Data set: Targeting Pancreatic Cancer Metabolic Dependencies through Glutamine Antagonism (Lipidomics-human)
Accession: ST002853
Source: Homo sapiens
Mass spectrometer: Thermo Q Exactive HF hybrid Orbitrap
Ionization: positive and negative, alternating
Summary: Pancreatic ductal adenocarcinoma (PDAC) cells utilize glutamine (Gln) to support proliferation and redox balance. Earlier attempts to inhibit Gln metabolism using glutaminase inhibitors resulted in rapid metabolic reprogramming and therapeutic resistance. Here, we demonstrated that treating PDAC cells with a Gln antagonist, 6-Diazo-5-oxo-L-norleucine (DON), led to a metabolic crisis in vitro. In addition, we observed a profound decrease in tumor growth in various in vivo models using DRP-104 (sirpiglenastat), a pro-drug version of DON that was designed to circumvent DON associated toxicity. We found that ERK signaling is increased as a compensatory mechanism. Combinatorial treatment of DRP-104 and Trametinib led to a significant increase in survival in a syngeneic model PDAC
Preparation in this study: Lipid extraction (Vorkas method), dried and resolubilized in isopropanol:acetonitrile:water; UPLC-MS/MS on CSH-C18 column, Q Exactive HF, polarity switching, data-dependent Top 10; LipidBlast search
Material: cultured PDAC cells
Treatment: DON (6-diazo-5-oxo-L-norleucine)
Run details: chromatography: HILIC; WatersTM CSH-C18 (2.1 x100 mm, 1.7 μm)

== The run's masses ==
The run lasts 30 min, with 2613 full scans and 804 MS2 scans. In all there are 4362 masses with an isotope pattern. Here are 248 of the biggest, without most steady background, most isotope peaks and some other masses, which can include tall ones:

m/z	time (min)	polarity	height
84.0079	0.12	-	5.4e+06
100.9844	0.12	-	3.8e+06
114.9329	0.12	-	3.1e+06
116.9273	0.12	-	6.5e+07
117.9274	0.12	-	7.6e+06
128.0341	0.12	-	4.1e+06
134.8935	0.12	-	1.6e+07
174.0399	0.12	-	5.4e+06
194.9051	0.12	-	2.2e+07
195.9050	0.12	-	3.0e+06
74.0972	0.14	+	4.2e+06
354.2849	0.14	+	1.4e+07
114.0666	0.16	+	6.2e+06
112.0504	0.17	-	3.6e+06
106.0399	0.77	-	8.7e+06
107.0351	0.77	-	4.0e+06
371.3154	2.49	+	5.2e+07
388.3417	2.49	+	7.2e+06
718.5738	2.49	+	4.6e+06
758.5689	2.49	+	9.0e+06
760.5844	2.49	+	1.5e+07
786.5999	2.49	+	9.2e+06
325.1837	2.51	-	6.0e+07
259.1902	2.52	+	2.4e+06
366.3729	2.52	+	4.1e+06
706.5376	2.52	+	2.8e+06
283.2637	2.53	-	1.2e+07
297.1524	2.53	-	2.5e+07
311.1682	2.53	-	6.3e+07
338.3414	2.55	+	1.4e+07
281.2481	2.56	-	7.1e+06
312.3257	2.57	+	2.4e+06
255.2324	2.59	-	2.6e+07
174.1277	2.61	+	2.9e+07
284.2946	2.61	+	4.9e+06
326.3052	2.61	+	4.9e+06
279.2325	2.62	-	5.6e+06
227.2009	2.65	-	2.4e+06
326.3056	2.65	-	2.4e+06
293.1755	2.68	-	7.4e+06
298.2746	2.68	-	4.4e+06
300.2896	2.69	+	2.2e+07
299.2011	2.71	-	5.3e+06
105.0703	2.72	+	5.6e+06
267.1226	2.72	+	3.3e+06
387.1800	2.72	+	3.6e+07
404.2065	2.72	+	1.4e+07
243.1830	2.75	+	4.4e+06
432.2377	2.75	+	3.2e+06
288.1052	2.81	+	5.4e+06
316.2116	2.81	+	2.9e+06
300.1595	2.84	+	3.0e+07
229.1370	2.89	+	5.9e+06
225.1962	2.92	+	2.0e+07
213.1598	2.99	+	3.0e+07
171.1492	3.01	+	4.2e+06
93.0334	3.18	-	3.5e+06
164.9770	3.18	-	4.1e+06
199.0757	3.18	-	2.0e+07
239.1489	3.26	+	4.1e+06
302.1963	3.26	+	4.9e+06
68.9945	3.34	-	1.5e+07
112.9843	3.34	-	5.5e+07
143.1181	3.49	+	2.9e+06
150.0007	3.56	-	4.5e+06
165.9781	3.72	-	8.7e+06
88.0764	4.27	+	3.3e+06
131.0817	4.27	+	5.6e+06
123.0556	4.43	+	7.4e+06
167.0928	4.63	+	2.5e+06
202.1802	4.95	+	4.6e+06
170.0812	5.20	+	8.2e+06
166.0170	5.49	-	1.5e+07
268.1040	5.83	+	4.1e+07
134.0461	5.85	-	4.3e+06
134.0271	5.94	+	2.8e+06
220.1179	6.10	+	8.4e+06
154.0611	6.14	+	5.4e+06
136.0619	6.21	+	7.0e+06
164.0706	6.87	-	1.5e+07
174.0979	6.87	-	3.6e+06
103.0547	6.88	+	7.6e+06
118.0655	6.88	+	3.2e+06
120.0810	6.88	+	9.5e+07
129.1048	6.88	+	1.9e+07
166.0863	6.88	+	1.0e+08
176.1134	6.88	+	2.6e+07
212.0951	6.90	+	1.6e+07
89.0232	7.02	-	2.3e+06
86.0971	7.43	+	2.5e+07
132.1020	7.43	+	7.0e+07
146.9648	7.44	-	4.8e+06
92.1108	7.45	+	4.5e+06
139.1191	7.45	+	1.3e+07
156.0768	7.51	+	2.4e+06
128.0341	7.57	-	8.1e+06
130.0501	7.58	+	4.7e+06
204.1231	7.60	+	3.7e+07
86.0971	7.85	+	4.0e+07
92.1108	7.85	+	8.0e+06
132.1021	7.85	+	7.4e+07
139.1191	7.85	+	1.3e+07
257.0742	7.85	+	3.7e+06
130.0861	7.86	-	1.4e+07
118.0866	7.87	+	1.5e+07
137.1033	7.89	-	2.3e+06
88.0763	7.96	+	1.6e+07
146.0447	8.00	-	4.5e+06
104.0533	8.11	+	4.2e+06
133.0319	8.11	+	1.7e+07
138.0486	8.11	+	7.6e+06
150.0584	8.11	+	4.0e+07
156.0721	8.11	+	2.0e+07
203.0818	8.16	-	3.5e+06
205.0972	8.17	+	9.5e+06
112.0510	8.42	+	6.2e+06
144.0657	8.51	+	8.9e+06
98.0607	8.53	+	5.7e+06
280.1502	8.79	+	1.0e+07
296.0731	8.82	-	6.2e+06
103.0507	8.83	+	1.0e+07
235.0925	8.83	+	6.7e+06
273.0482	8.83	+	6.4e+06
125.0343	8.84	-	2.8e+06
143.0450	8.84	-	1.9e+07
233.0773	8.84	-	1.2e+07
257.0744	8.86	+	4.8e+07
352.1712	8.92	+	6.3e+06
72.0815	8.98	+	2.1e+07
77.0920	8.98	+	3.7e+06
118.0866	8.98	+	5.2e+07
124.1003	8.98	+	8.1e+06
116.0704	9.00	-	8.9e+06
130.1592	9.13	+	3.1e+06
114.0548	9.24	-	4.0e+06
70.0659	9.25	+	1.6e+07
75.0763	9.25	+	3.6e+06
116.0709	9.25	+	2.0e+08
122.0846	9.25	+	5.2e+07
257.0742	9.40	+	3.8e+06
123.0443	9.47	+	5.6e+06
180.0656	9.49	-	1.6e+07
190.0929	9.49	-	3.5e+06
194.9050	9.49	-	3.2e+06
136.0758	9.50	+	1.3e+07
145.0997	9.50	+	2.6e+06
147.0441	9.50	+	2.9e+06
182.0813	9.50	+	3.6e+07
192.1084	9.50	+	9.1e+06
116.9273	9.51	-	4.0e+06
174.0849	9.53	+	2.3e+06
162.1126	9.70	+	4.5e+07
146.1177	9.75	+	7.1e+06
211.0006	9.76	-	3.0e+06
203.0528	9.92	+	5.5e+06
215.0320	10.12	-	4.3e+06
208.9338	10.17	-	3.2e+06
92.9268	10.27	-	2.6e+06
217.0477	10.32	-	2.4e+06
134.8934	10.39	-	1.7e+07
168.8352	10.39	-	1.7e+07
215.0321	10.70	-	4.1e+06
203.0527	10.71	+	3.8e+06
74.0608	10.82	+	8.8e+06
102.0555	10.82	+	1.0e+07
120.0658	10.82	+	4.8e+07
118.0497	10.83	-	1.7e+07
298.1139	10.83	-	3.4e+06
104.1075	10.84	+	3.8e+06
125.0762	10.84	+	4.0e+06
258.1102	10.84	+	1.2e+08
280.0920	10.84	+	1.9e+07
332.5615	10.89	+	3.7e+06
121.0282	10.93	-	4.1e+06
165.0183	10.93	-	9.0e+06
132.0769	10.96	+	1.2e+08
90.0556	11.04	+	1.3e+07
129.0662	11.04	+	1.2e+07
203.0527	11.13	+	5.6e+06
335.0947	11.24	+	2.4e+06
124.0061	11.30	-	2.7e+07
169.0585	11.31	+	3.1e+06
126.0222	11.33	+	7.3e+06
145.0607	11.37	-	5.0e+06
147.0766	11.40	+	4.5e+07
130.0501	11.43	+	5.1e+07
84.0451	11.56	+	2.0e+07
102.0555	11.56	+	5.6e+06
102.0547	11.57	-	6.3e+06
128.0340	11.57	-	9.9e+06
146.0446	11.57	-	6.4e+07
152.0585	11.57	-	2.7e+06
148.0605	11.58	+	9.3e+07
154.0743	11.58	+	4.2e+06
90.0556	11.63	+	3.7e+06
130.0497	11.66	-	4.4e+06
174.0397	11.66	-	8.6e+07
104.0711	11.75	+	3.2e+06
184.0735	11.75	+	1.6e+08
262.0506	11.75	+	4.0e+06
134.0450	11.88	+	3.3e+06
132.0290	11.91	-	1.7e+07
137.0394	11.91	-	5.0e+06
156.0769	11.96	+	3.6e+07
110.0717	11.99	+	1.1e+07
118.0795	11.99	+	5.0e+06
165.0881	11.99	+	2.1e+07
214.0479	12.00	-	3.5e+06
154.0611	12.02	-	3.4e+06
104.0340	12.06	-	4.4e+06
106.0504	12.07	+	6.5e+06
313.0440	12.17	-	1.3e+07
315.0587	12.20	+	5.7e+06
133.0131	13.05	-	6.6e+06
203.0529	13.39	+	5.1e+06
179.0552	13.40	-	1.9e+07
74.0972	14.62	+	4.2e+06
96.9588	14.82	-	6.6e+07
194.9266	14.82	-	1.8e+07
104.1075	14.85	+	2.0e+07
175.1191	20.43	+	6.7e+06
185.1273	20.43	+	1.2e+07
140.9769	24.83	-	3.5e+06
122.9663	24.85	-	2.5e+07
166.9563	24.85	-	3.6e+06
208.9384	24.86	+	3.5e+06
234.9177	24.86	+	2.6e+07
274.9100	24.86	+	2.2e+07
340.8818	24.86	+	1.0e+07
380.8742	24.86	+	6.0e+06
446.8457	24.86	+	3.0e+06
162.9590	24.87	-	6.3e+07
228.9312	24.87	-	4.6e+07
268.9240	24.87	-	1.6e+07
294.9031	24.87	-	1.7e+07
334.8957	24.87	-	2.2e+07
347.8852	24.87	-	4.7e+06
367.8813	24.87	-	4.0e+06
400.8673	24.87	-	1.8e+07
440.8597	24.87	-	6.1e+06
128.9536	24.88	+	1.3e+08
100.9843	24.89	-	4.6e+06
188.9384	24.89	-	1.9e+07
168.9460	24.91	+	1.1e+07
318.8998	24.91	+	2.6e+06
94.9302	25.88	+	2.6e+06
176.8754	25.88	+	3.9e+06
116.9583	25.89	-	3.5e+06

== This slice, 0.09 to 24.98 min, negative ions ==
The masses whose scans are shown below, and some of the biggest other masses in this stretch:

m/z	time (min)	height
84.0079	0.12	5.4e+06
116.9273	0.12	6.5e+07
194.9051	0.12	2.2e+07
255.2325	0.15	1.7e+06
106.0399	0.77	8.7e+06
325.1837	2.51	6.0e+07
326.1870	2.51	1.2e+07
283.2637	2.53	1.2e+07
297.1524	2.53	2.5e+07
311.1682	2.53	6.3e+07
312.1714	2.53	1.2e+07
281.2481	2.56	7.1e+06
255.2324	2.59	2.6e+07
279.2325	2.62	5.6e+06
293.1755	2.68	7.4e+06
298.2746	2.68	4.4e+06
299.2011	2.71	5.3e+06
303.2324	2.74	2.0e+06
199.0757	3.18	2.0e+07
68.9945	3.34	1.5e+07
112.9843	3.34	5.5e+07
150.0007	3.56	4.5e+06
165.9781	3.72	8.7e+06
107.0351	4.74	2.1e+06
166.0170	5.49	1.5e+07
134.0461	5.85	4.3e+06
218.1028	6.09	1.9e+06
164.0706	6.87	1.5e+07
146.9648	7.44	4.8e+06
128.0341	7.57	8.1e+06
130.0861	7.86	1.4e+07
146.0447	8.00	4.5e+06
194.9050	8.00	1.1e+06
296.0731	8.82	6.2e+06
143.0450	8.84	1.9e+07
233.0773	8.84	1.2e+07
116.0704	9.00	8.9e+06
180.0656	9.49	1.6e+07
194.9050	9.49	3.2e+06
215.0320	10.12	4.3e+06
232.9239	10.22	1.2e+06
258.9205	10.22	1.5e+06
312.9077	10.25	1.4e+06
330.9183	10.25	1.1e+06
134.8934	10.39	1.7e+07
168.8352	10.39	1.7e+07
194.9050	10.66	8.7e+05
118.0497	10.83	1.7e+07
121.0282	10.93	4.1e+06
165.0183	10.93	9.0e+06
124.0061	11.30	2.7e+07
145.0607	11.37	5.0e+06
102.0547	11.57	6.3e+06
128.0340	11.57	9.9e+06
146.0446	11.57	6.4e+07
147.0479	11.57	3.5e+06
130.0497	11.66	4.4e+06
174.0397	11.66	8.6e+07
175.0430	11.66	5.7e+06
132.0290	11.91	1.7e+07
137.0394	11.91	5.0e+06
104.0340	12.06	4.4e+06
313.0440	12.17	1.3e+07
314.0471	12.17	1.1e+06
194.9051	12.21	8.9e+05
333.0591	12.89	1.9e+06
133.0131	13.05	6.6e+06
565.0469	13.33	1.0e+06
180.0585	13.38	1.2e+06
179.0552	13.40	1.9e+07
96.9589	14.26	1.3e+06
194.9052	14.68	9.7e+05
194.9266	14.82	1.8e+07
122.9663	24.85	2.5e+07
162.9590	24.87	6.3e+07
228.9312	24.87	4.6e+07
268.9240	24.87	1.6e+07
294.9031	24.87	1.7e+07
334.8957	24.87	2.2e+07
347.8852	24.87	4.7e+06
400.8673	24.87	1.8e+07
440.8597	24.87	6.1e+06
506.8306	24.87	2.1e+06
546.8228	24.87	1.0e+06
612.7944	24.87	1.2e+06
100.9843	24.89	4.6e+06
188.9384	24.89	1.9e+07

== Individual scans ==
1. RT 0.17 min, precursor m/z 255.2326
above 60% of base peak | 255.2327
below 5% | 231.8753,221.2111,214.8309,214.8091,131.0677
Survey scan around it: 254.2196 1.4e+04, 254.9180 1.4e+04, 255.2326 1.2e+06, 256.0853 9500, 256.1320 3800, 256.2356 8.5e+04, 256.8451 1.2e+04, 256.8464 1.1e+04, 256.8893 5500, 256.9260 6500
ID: Tentative composition C16H31O2-.

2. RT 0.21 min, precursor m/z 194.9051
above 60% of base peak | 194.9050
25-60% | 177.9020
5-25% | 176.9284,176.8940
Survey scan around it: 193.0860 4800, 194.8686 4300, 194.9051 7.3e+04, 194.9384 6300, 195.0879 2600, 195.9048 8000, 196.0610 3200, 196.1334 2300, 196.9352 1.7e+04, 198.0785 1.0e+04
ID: Likely inorganic or metal-containing ion. This scan alone may not settle the call. (p = 0.78)

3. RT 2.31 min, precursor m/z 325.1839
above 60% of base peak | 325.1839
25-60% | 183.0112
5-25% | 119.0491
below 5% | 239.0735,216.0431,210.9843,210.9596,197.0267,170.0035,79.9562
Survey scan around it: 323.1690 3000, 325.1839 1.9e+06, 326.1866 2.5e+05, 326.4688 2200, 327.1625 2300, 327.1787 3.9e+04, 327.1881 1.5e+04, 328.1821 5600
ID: Ion formula C18H29O3S-; adduct and structure open. This scan alone may not settle the call.

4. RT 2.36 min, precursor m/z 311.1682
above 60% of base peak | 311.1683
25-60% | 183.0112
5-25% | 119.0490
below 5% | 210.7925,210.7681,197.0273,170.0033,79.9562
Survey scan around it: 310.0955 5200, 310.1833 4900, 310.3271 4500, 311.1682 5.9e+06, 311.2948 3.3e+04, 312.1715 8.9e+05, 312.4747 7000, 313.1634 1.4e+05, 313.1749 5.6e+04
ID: Ion formula C17H27O3S-; adduct and structure open. This scan alone may not settle the call.

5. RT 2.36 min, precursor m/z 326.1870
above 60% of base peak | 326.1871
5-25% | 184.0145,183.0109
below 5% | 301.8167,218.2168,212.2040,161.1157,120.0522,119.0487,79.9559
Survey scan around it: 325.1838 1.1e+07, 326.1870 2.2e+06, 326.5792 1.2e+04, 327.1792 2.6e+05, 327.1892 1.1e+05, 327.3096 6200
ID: Tentative composition C18H29O3S-. What was isolated is the M+1 isotope of that ion.

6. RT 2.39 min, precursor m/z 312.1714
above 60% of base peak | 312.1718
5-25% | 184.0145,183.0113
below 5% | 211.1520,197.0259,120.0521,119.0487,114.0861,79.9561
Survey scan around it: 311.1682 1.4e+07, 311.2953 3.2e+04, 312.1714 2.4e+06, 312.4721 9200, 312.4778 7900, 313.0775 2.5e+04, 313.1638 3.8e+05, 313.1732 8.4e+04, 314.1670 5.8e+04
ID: Ion formula C17H27O3S-; adduct and structure open. What was isolated is the M+1 isotope of that ion.

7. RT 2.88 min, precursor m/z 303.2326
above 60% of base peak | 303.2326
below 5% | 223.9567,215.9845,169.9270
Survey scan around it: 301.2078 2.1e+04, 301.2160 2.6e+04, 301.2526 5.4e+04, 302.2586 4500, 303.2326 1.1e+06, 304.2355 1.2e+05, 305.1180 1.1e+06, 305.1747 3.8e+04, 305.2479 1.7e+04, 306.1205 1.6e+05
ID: Tentative composition C20H31O2-.

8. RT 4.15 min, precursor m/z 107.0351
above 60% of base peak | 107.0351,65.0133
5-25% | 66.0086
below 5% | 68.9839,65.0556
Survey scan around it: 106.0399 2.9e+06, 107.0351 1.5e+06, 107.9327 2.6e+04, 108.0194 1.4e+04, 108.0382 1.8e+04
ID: Tentative composition C3H7O4-. Much of the strong signal is not assigned to this ion.

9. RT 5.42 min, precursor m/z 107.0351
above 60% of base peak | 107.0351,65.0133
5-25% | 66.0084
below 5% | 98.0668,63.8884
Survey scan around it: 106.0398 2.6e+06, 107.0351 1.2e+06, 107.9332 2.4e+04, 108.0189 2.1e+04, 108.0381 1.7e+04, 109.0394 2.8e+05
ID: Tentative composition C3H7O4-. This scan alone may not settle the call. Much of the strong signal is not assigned to this ion.

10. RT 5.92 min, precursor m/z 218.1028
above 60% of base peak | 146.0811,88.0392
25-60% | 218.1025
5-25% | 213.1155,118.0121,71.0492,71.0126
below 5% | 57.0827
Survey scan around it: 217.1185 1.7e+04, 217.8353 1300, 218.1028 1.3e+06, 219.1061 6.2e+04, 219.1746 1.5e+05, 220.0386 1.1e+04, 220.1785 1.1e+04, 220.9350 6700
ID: Best structure, with high confidence: pantothenic acid, CC(C)(CO)C(O)C(=O)NCCC(=O)O (C9H17NO5, [M-H]-).

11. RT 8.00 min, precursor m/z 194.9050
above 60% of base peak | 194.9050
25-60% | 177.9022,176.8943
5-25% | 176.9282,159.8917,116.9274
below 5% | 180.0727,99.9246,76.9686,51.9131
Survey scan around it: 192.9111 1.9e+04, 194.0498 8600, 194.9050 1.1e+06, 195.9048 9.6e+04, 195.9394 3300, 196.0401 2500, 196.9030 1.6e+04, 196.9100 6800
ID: Likely inorganic or metal-containing ion. (p = 0.80)

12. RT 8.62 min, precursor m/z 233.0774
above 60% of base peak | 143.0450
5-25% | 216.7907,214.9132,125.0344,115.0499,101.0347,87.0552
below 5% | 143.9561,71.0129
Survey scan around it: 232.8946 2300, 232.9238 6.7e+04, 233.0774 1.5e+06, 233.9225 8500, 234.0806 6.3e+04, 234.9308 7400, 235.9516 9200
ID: Tentative composition C8H13N2O6-. The call may need more than this one scan.

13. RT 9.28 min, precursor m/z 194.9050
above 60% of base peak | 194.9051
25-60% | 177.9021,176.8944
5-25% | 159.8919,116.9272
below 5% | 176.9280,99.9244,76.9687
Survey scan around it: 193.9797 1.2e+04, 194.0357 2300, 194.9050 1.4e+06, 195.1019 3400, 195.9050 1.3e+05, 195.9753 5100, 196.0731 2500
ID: Likely inorganic or metal-containing ion. (p = 0.80)

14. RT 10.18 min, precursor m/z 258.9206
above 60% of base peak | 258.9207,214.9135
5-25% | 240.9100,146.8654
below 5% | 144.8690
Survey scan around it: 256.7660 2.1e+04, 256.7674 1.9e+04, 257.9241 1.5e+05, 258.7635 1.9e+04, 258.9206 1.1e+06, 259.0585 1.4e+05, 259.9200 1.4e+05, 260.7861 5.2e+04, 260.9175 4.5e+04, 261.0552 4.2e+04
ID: Likely inorganic or metal-containing ion. (p = 0.65)

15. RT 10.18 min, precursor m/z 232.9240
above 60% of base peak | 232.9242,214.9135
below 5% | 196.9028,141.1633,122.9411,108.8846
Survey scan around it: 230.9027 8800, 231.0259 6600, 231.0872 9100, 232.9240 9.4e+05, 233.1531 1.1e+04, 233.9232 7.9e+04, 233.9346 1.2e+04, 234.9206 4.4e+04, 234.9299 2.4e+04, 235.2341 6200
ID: Likely inorganic or metal-containing ion. (p = 0.65)

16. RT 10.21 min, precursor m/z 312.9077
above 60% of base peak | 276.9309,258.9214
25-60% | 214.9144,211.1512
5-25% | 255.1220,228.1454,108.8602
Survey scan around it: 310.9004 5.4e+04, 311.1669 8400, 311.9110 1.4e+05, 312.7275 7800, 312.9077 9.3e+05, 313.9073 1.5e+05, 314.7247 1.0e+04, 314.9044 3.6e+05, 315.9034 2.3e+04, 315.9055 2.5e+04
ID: Probably not a sample metabolite as such: silver adduct ion, AgC8H4N3O2S-. (p = 0.55)

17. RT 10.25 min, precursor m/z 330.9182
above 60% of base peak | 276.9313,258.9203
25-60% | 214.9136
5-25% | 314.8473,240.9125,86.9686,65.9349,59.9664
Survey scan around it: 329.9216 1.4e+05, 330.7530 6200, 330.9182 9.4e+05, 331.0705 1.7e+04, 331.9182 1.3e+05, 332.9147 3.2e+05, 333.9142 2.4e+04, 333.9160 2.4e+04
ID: Likely inorganic or metal-containing ion. (p = 0.80)

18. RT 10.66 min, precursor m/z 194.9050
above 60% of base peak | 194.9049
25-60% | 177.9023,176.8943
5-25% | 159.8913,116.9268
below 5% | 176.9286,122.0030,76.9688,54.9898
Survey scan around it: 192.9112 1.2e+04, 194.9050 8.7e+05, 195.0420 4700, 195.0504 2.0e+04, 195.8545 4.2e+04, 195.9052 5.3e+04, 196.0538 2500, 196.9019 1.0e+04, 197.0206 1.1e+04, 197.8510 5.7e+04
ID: Likely inorganic or metal-containing ion. (p = 0.80)

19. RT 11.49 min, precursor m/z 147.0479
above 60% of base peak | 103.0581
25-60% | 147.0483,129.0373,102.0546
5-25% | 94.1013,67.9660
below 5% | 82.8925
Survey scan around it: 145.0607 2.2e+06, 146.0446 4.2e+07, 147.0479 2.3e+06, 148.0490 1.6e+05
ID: Neutral losses: H2O to 129.0373, CO2 to 103.0581.

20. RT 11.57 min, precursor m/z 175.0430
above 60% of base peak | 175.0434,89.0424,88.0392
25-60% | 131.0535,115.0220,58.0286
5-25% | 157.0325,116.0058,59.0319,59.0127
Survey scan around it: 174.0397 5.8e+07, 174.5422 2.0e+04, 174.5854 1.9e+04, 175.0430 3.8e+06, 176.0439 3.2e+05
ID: Neutral losses: H2O to 157.0325, CO2 to 131.0535, C2H4O2 to 115.0220, C3H2O3 to 89.0424.

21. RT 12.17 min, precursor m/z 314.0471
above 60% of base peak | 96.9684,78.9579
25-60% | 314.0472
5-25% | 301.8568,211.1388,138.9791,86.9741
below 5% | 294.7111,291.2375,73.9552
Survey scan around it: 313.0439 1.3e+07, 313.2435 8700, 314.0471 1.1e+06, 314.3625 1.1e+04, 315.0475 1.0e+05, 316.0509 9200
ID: Likely inorganic or metal-containing ion. (p = 0.80)

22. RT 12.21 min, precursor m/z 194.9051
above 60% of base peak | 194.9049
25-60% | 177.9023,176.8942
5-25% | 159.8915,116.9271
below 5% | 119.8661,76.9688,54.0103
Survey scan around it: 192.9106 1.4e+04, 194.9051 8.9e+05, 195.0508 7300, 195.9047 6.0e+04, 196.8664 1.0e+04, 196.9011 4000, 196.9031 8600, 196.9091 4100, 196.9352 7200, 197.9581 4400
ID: Likely inorganic or metal-containing ion. (p = 0.80)

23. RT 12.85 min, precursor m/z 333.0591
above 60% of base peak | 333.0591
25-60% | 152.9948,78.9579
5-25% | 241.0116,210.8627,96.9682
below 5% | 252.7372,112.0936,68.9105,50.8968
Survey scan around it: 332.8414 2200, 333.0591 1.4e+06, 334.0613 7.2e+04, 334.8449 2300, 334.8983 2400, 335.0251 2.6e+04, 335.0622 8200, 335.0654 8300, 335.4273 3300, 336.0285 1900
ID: Ion formula C9H18O11P-; adduct and structure open. This scan alone may not settle the call.

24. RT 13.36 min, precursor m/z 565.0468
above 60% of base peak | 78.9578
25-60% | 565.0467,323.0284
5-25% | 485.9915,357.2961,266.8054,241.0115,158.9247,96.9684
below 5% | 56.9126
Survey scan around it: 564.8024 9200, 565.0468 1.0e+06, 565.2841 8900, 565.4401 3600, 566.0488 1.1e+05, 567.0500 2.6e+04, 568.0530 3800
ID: Ion formula C15H23N2O17P2-; adduct and structure open. This scan alone may not settle the call.

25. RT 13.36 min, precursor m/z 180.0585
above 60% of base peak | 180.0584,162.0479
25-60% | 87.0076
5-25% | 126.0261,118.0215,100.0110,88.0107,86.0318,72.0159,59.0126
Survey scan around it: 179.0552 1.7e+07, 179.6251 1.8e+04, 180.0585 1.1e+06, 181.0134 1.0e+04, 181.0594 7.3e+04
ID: Neutral losses: H2O to 162.0479, 3 H2O to 126.0261.

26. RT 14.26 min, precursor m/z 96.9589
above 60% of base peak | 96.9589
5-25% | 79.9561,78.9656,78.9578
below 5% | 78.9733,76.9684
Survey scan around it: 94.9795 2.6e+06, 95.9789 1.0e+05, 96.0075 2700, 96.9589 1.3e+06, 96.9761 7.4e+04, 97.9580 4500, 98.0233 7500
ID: Likely inorganic or metal-containing ion. (p = 0.80)

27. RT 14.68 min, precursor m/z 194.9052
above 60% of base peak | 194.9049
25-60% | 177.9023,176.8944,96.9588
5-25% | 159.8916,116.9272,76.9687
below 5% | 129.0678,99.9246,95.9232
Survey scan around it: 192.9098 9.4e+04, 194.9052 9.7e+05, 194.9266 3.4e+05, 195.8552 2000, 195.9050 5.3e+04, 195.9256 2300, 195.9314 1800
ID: Likely inorganic or metal-containing ion. (p = 0.80)

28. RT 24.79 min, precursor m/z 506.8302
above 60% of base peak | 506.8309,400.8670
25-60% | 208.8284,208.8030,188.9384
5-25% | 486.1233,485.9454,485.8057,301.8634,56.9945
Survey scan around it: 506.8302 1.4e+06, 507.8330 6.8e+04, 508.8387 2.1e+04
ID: Likely inorganic or metal-containing ion. (p = 0.80)

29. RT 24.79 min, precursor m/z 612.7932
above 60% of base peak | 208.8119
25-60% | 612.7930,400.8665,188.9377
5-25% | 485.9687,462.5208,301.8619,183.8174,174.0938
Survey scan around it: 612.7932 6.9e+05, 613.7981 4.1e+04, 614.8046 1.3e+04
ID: Likely inorganic or metal-containing ion. (p = 0.80)

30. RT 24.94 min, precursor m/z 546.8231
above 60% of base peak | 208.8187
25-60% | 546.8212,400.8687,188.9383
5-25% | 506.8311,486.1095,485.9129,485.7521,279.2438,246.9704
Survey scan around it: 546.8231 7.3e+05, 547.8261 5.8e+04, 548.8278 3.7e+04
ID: Likely inorganic or metal-containing ion. (p = 0.65)

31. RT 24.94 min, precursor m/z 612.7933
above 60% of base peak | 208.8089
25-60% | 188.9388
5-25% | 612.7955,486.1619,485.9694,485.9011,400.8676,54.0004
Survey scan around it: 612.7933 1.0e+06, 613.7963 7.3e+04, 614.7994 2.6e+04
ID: Likely inorganic or metal-containing ion. (p = 0.80)

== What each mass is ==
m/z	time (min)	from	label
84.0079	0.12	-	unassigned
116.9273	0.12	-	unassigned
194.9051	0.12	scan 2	probably an inorganic or metal-containing ion
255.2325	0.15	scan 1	tentatively C16H31O2-
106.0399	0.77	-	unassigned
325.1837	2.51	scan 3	probably C18H29O3S-
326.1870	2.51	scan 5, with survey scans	probably an isotope peak of 325.1837
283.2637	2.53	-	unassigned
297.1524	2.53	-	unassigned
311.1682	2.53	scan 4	probably C17H27O3S-
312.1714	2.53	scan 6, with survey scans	probably an isotope peak of 311.1682
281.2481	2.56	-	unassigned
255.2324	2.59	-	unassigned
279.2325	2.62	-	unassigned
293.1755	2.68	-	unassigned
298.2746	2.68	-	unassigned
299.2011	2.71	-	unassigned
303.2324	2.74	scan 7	tentatively C20H31O2-
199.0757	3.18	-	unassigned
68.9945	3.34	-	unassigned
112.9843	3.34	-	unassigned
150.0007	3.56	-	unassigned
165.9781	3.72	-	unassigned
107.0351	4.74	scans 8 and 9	tentatively C3H7O4- (the spectrum may be mixed)
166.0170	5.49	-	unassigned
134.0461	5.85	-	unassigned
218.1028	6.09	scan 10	likely pantothenic acid, C9H17NO5 [M-H]-
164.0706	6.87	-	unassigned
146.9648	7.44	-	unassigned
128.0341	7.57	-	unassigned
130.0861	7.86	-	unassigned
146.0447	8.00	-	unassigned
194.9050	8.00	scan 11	probably an inorganic or metal-containing ion
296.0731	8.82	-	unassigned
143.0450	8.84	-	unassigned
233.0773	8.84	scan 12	tentatively C8H13N2O6-
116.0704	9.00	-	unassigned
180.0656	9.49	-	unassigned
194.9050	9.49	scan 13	probably an inorganic or metal-containing ion
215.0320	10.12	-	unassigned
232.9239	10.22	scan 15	probably an inorganic or metal-containing ion
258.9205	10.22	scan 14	probably an inorganic or metal-containing ion
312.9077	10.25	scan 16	probably a silver adduct ion
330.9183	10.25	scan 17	probably an inorganic or metal-containing ion
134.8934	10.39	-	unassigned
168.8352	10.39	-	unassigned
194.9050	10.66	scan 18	probably an inorganic or metal-containing ion
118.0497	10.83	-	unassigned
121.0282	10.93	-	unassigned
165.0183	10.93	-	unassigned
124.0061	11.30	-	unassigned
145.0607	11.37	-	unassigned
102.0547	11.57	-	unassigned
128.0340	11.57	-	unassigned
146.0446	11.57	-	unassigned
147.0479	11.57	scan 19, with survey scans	probably an isotope peak of 146.0446
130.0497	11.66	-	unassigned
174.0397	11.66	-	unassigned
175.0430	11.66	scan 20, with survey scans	probably an isotope peak of 174.0397
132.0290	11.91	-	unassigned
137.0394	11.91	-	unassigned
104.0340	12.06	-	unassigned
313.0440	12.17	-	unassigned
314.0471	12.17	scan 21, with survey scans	probably an isotope peak of 313.0440
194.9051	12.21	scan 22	probably an inorganic or metal-containing ion
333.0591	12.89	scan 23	probably C9H18O11P-
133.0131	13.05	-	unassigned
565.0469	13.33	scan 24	probably C15H23N2O17P2-
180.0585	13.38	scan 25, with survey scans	probably an isotope peak of 179.0552
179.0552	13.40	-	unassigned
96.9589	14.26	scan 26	probably an inorganic or metal-containing ion
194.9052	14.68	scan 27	probably an inorganic or metal-containing ion
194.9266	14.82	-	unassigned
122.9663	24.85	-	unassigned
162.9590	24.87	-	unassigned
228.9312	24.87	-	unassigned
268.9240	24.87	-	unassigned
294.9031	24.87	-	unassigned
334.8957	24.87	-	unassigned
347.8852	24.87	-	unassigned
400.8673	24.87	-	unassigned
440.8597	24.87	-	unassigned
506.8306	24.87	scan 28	probably an inorganic or metal-containing ion
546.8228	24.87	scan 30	probably an inorganic or metal-containing ion
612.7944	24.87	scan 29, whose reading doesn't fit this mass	unassigned
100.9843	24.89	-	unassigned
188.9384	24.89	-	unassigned